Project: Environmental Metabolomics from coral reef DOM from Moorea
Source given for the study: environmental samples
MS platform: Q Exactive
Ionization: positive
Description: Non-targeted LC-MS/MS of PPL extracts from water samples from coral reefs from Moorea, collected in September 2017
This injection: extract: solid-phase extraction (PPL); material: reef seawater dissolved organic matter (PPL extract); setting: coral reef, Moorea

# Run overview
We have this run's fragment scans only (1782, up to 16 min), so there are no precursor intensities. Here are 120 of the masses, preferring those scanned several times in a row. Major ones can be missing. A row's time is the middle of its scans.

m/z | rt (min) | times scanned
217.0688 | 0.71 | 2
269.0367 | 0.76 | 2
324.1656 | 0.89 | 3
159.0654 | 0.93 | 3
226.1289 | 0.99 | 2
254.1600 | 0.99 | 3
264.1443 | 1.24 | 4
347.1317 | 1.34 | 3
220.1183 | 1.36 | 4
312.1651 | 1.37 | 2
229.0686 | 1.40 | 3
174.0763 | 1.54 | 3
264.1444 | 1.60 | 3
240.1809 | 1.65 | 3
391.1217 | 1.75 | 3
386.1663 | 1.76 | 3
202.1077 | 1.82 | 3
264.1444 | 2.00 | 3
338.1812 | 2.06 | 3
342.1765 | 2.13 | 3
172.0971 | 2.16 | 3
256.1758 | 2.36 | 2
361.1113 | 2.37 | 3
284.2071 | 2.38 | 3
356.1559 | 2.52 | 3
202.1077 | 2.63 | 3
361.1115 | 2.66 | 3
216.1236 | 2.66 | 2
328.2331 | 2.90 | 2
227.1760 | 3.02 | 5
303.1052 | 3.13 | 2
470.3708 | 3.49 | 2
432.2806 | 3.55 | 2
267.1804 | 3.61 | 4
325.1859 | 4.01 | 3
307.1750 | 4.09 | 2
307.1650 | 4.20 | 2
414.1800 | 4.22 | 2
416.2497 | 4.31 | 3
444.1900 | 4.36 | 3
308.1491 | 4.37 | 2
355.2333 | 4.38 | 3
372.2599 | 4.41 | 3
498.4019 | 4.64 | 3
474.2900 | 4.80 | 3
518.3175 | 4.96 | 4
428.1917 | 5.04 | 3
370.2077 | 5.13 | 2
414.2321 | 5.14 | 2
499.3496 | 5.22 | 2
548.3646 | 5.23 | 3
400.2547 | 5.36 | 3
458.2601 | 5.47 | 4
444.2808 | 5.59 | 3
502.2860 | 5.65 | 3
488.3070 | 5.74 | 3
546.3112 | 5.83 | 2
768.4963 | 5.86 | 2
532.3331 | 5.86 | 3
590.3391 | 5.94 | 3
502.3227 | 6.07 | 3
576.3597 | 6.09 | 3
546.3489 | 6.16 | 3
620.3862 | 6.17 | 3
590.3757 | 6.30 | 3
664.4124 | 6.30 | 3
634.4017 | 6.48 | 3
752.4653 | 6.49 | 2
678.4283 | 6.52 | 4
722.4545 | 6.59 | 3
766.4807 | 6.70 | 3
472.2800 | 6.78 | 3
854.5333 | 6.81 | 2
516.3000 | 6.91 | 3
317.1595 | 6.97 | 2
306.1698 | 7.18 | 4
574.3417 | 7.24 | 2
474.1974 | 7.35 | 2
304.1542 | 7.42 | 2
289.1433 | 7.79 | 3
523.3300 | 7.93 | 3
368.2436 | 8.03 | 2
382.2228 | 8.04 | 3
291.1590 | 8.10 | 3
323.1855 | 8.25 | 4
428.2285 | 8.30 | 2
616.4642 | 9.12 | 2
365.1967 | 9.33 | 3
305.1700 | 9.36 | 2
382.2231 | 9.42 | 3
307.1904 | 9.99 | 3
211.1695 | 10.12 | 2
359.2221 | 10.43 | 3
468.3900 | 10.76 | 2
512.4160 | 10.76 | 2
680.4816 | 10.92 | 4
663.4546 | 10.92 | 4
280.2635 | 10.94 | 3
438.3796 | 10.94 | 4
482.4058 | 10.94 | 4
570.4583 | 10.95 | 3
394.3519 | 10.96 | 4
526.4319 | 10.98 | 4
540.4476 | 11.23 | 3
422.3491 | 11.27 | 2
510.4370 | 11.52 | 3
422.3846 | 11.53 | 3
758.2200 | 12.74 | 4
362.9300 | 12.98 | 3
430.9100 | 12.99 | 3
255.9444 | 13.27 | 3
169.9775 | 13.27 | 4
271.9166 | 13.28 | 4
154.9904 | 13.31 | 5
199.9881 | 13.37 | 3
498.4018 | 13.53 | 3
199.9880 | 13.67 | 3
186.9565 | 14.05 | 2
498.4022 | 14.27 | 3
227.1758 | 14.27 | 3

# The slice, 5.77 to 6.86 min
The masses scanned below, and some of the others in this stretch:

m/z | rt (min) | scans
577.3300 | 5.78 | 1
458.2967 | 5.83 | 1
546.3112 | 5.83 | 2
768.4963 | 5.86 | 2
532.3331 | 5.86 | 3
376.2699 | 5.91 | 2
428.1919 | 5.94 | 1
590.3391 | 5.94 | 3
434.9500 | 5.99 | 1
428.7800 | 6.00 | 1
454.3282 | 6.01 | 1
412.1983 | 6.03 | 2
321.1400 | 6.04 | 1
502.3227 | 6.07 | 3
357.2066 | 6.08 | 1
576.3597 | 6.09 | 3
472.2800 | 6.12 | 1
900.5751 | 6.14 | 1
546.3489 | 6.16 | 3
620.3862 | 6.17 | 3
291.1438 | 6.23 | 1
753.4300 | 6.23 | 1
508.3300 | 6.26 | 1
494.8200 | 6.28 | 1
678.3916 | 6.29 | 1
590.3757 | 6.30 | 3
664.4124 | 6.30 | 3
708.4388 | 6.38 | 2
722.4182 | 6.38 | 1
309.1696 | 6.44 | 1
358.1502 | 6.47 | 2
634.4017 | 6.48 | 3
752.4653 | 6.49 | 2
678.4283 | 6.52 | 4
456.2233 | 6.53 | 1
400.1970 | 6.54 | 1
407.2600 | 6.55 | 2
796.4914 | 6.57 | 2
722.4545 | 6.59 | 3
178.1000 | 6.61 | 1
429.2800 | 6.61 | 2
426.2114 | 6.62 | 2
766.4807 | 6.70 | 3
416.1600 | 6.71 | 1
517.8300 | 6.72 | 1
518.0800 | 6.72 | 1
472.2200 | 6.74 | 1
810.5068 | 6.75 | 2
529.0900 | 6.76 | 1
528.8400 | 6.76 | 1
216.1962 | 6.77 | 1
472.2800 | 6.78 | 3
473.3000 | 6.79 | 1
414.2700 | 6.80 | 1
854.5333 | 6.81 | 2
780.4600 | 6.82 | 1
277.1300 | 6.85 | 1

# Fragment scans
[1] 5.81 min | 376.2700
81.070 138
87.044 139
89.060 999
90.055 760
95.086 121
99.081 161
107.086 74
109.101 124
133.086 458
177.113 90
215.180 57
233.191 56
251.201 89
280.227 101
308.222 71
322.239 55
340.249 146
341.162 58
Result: Likely formula C19H37NO6 ([M+H]+, ion C19H38NO6+).
Annotated peaks:
  81.070: C6H9+
  87.044: C4H7O2+
  89.060: C4H9O2+
  90.055: C3H8NO2+
  95.086: C7H11+
  99.081: C6H11O+
  107.086: C8H11+
  109.101: C8H13+
  133.086: C6H13O3+
  177.113: C8H17O4+ loss of C11H21NO2
  215.180: C16H23+
  233.191: C16H25O+
  251.201: C16H27O2+
  280.227: C17H30NO2+
  308.222: C18H30NO3+
  322.239: C19H32NO3+ loss of 3 H2O
  340.249: C19H34NO4+ loss of 2 H2O

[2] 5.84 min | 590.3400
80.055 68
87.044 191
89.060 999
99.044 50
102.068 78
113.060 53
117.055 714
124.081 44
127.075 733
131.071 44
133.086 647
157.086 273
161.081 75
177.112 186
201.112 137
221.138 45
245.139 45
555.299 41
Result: Small ions: 161.081 C7H13O4+, 157.086 C8H13O3+, 133.086 C6H13O3+, 127.075 C7H11O2+, 117.055 C5H9O3+, 113.060 C6H9O2+, 99.044 C5H7O2+, 89.060 C4H9O2+, 87.044 C4H7O2+. Possible markers: 133.086 (polyethylene glycol unit), 89.060 (polyethylene glycol unit). No confident formula. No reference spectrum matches.

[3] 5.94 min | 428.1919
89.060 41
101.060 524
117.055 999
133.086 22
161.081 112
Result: Likely formula C20H26O9 ([M+NH4]+, ion C20H30NO9+). A better scan would help confirm this.
Annotated peaks:
  89.060: C4H9O2+
  101.060: C5H9O2+
  117.055: C5H9O3+
  161.081: C7H13O4+

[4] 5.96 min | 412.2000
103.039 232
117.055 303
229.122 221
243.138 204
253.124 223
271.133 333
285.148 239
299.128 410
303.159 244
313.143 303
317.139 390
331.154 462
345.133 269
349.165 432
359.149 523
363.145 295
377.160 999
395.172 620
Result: Small ions: 117.055 C5H9O3+, 103.039 C4H7O3+. No confident formula. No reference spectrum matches.

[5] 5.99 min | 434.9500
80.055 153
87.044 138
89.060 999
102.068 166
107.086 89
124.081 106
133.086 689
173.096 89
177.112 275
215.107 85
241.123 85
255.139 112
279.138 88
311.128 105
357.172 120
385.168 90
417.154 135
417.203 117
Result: Small ions: 133.086 C6H13O3+, 107.086 C8H11+, 89.060 C4H9O2+, 87.044 C4H7O2+. Possible markers: 133.086 (polyethylene glycol unit), 89.060 (polyethylene glycol unit). No confident formula. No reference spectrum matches.

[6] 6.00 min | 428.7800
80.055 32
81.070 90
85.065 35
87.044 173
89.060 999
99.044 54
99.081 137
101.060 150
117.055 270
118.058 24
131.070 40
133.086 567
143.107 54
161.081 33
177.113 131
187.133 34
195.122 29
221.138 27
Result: Small ions: 143.107 C8H15O2+, 133.086 C6H13O3+, 117.055 C5H9O3+, 101.060 C5H9O2+, 99.081 C6H11O+, 99.044 C5H7O2+, 89.060 C4H9O2+, 87.044 C4H7O2+, 81.070 C6H9+. Possible markers: 133.086 (polyethylene glycol unit), 89.060 (polyethylene glycol unit). No confident formula. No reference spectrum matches.

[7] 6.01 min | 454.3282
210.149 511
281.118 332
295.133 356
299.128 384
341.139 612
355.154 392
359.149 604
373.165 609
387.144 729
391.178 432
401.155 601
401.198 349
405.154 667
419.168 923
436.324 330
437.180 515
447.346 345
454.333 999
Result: No confident formula. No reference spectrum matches.

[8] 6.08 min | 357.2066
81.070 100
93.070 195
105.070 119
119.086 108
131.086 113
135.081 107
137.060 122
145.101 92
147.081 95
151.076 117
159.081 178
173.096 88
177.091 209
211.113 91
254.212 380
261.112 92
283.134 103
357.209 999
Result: Small ions: 151.076 C9H11O2+, 145.101 C11H13+, 135.081 C9H11O+, 131.086 C10H11+, 119.086 C9H11+, 105.070 C8H9+, 93.070 C7H9+, 81.070 C6H9+. No confident formula. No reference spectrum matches.

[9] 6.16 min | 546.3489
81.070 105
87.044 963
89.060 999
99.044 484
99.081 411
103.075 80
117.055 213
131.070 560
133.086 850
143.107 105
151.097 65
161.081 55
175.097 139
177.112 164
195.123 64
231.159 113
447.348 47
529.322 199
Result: Likely formula C24H48O12 ([M+NH4]+, ion C24H52NO12+).
Annotated peaks:
  81.070: C6H9+
  87.044: C4H7O2+
  89.060: C4H9O2+
  99.044: C5H7O2+
  99.081: C6H11O+
  103.075: C5H11O2+
  117.055: C5H9O3+
  131.070: C6H11O3+
  133.086: C6H13O3+
  143.107: C8H15O2+
  151.097: C6H15O4+
  161.081: C7H13O4+
  175.097: C8H15O4+
  177.112: C8H17O4+
  195.123: C8H19O5+
  231.159: C12H23O4+
  529.322: C24H49O12+ loss of NH3
Candidates, with the chance of each:
  C=COCCOCCOCCOCCOCCOCCOCCOCCOCCOCCOCCO as [M+NH4]+: 22%
  C1COCCOCCOCCOCCOCCOCCOCCOCCOCCOCCOCCO1 as [M+NH4]+: 7%
  NCCOCCOCCOCCOCCOCCOCCOCCOCCOCCOCCOCCO as [M+H]+: 5%
  C=CCOCC(O)COCCOCCOCCOCCOCCOCCOCCOCCOCCO as [M+NH4]+ (in silico): 3%
  something else: 63%

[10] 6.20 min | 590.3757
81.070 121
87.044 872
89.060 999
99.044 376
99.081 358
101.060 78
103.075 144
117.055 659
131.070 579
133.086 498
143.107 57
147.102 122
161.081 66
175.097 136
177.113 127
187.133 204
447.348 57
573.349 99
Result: Likely formula C26H52O13 ([M+NH4]+, ion C26H56NO13+). A better scan would help confirm this.
Annotated peaks:
  81.070: C6H9+
  87.044: C4H7O2+
  89.060: C4H9O2+
  99.044: C5H7O2+
  99.081: C6H11O+
  101.060: C5H9O2+
  103.075: C5H11O2+
  117.055: C5H9O3+
  131.070: C6H11O3+
  133.086: C6H13O3+
  143.107: C8H15O2+
  147.102: C7H15O3+
  161.081: C7H13O4+
  175.097: C8H15O4+
  177.113: C8H17O4+
  187.133: C10H19O3+
  573.349: C26H53O13+ loss of NH3

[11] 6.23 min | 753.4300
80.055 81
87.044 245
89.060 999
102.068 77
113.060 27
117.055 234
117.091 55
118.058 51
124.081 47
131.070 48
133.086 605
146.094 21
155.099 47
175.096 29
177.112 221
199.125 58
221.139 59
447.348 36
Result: Likely formula C32H62O18 ([M+NH4]+, ion C32H66NO18+). The selected precursor is its M+1 isotope peak.

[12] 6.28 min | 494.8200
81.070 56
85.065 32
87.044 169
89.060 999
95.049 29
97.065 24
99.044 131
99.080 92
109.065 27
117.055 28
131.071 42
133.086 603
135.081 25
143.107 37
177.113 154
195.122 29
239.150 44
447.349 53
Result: Small ions: 133.086 C6H13O3+, 99.080 C6H11O+, 99.044 C5H7O2+, 89.060 C4H9O2+, 87.044 C4H7O2+, 81.070 C6H9+. Possible markers: 133.086 (polyethylene glycol unit), 89.060 (polyethylene glycol unit). No confident formula. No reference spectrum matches.

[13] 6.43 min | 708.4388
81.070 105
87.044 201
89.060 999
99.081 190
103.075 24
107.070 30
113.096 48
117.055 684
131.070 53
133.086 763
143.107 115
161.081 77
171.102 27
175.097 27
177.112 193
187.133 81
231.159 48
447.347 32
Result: Ion formula probably C31H66NO16+.
Annotated peaks:
  81.070: C6H9+
  87.044: C4H7O2+
  89.060: C4H9O2+
  99.081: C6H11O+
  113.096: C7H13O+
  117.055: C5H9O3+
  131.070: C6H11O3+
  133.086: C6H13O3+
  143.107: C8H15O2+
  161.081: C7H13O4+
  177.112: C8H17O4+
  187.133: C10H19O3+
  231.159: C12H23O4+

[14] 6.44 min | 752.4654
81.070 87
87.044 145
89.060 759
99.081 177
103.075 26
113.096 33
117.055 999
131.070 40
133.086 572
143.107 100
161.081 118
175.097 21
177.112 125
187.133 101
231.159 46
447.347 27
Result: Ion formula probably C33H70NO17+.
Annotated peaks:
  81.070: C6H9+
  87.044: C4H7O2+
  89.060: C4H9O2+
  99.081: C6H11O+
  117.055: C5H9O3+
  131.070: C6H11O3+
  133.086: C6H13O3+
  143.107: C8H15O2+
  161.081: C7H13O4+
  177.112: C8H17O4+
  187.133: C10H19O3+
  231.159: C12H23O4+

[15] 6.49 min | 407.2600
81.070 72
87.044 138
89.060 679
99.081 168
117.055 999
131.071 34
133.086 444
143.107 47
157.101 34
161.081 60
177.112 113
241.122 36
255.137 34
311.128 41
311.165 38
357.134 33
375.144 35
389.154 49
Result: Small ions: 161.081 C7H13O4+, 133.086 C6H13O3+, 117.055 C5H9O3+, 99.081 C6H11O+, 89.060 C4H9O2+, 87.044 C4H7O2+, 81.070 C6H9+. Possible markers: 133.086 (polyethylene glycol unit), 89.060 (polyethylene glycol unit). No confident formula. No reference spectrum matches.

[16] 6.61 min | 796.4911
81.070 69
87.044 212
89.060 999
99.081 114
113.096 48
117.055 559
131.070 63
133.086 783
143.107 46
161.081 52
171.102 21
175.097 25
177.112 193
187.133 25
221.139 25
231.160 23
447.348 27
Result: Ion formula probably C35H74NO18+.
Annotated peaks:
  81.070: C6H9+
  87.044: C4H7O2+
  89.060: C4H9O2+
  99.081: C6H11O+
  113.096: C7H13O+
  117.055: C5H9O3+
  131.070: C6H11O3+
  133.086: C6H13O3+
  143.107: C8H15O2+
  161.081: C7H13O4+
  177.112: C8H17O4+

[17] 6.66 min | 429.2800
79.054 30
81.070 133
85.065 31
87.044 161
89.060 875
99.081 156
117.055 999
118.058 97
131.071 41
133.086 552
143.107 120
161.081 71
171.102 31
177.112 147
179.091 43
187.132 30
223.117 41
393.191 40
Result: Small ions: 161.081 C7H13O4+, 143.107 C8H15O2+, 133.086 C6H13O3+, 117.055 C5H9O3+, 99.081 C6H11O+, 89.060 C4H9O2+, 87.044 C4H7O2+, 81.070 C6H9+. Possible markers: 133.086 (polyethylene glycol unit), 89.060 (polyethylene glycol unit). No confident formula. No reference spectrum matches.

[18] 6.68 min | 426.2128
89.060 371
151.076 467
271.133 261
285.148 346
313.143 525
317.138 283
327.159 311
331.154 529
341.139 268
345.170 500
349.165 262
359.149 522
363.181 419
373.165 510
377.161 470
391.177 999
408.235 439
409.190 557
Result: Likely formula C21H28O8 ([M+NH4]+, ion C21H32NO8+).
Annotated peaks:
  89.060: C4H9O2+
  151.076: C9H11O2+
  285.148: C18H21O3+
  313.143: C19H21O4+
  317.138: C18H21O5+
  327.159: C20H23O4+
  331.154: C19H23O5+
  341.139: C20H21O5+
  345.170: C20H25O5+
  349.165: C19H25O6+ loss of C2H7NO2
  359.149: C20H23O6+
  363.181: C20H27O6+ loss of CH5NO2
  373.165: C21H25O6+ loss of 2 H2O + NH3
  377.161: C20H25O7+

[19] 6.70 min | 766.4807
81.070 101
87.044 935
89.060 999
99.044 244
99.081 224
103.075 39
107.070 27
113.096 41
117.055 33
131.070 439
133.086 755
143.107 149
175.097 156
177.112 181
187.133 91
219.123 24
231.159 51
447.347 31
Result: Likely formula C34H68O17 ([M+NH4]+, ion C34H72NO17+).
Annotated peaks:
  81.070: C6H9+
  87.044: C4H7O2+
  89.060: C4H9O2+
  99.044: C5H7O2+
  99.081: C6H11O+
  113.096: C7H13O+
  131.070: C6H11O3+
  133.086: C6H13O3+
  143.107: C8H15O2+
  175.097: C8H15O4+
  177.112: C8H17O4+
  187.133: C10H19O3+
  231.159: C12H23O4+

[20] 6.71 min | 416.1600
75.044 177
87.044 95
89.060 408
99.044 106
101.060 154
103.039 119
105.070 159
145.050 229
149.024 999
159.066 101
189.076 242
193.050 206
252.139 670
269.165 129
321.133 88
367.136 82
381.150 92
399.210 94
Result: Small ions: 159.066 C7H11O4+, 145.050 C6H9O4+, 105.070 C8H9+, 103.039 C4H7O3+, 101.060 C5H9O2+, 99.044 C5H7O2+, 89.060 C4H9O2+, 87.044 C4H7O2+, 75.044 C3H7O2+. Possible markers: 89.060 (polyethylene glycol unit). No confident formula. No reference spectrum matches.

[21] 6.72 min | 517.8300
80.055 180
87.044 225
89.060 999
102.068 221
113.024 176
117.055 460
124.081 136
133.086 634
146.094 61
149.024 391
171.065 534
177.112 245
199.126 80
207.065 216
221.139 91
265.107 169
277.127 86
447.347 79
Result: Small ions: 171.065 C8H11O4+, 133.086 C6H13O3+, 117.055 C5H9O3+, 113.024 C5H5O3+, 89.060 C4H9O2+, 87.044 C4H7O2+. Possible markers: 133.086 (polyethylene glycol unit), 89.060 (polyethylene glycol unit). No confident formula. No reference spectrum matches.

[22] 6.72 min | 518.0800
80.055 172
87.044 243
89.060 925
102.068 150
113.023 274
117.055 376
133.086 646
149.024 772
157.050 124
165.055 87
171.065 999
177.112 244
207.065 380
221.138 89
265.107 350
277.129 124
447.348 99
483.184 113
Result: Small ions: 171.065 C8H11O4+, 157.050 C7H9O4+, 133.086 C6H13O3+, 117.055 C5H9O3+, 113.023 C5H5O3+, 89.060 C4H9O2+, 87.044 C4H7O2+. Possible markers: 133.086 (polyethylene glycol unit), 89.060 (polyethylene glycol unit). No confident formula. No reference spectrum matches.

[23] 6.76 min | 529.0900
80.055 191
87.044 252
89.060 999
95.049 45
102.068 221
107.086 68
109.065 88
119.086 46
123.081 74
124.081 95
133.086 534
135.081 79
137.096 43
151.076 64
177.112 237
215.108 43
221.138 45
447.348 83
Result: Ion formula probably C27H22KO9+.
Annotated peaks:
  87.044: C4H7O2+
  89.060: C4H9O2+
  95.049: C6H7O+
  107.086: C8H11+
  109.065: C7H9O+
  119.086: C9H11+
  123.081: C8H11O+
  135.081: C9H11O+
  137.096: C9H13O+
  151.076: C9H11O2+

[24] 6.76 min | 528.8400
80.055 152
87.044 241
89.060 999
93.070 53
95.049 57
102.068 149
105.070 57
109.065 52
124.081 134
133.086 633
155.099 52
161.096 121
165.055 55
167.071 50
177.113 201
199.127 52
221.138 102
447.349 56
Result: Small ions: 167.071 C9H11O3+, 133.086 C6H13O3+, 109.065 C7H9O+, 105.070 C8H9+, 95.049 C6H7O+, 93.070 C7H9+, 89.060 C4H9O2+, 87.044 C4H7O2+. Possible markers: 133.086 (polyethylene glycol unit), 89.060 (polyethylene glycol unit). No confident formula. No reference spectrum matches.

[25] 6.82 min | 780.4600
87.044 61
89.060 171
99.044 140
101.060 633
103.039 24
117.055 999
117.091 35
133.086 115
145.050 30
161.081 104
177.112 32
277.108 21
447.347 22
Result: Small ions: 161.081 C7H13O4+, 133.086 C6H13O3+, 117.055 C5H9O3+, 101.060 C5H9O2+, 99.044 C5H7O2+, 89.060 C4H9O2+, 87.044 C4H7O2+. Possible markers: 89.060 (polyethylene glycol unit). No confident formula. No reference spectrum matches.

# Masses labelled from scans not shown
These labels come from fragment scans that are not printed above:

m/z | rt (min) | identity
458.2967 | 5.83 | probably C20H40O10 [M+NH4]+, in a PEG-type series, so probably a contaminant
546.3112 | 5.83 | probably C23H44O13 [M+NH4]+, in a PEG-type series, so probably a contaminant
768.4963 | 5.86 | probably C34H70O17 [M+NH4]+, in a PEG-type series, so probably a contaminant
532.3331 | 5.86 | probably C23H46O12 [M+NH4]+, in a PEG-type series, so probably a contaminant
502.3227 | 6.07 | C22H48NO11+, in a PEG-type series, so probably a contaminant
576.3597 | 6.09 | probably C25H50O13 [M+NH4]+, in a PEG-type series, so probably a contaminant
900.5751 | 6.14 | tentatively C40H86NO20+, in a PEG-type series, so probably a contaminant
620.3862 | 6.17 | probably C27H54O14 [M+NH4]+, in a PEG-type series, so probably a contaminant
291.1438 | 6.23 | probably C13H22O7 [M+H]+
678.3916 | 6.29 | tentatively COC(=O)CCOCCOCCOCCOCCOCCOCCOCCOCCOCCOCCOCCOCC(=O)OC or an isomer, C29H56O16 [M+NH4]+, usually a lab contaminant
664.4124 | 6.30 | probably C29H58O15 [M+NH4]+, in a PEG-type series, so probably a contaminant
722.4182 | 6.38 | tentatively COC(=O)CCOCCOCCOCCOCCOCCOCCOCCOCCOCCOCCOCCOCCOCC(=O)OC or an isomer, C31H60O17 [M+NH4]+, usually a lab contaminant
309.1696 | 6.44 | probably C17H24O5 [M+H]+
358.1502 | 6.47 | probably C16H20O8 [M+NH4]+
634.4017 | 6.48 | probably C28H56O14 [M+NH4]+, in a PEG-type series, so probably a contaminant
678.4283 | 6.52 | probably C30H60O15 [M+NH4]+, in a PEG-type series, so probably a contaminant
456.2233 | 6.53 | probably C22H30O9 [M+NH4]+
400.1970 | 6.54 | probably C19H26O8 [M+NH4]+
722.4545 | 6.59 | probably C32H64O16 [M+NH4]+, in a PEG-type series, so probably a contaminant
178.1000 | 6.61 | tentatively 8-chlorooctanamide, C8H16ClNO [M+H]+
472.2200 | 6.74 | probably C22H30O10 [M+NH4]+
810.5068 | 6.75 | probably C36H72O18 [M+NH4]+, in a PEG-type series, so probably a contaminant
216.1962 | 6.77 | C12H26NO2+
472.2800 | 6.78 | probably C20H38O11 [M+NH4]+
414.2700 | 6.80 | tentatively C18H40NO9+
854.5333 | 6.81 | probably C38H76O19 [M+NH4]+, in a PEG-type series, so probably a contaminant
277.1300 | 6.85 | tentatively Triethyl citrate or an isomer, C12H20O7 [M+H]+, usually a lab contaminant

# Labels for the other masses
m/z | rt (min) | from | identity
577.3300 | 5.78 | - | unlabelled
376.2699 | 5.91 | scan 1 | probably C19H37NO6 [M+H]+
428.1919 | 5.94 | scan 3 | probably C20H26O9 [M+NH4]+
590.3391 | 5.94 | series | likely an ethoxylated polymer, one of a series 44.026 Da apart in neutral mass
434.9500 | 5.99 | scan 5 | unlabelled
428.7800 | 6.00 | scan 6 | unlabelled
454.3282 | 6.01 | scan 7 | unlabelled
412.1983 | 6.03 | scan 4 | unlabelled
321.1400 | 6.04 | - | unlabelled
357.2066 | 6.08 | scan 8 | unlabelled
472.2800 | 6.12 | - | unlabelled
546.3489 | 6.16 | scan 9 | probably C24H48O12 [M+NH4]+, in a PEG-type series, so probably a contaminant
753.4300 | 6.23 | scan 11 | perhaps an isotope peak of C32H66NO18+
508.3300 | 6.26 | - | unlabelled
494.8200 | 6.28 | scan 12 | unlabelled
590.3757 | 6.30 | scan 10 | probably C26H52O13 [M+NH4]+, in a PEG-type series, so probably a contaminant
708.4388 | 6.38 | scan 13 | tentatively C31H66NO16+, in a PEG-type series, so probably a contaminant
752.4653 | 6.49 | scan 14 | tentatively C33H70NO17+, in a PEG-type series, so probably a contaminant
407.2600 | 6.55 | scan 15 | unlabelled
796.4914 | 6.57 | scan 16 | tentatively C35H74NO18+, in a PEG-type series, so probably a contaminant
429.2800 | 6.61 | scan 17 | unlabelled
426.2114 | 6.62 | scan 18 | probably C21H28O8 [M+NH4]+
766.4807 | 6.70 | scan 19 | probably C34H68O17 [M+NH4]+, in a PEG-type series, so probably a contaminant
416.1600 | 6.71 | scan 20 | unlabelled
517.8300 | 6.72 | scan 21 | unlabelled
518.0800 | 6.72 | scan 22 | unlabelled
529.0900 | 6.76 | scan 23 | tentatively C27H22KO9+
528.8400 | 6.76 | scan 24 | unlabelled
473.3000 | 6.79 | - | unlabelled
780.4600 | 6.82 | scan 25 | unlabelled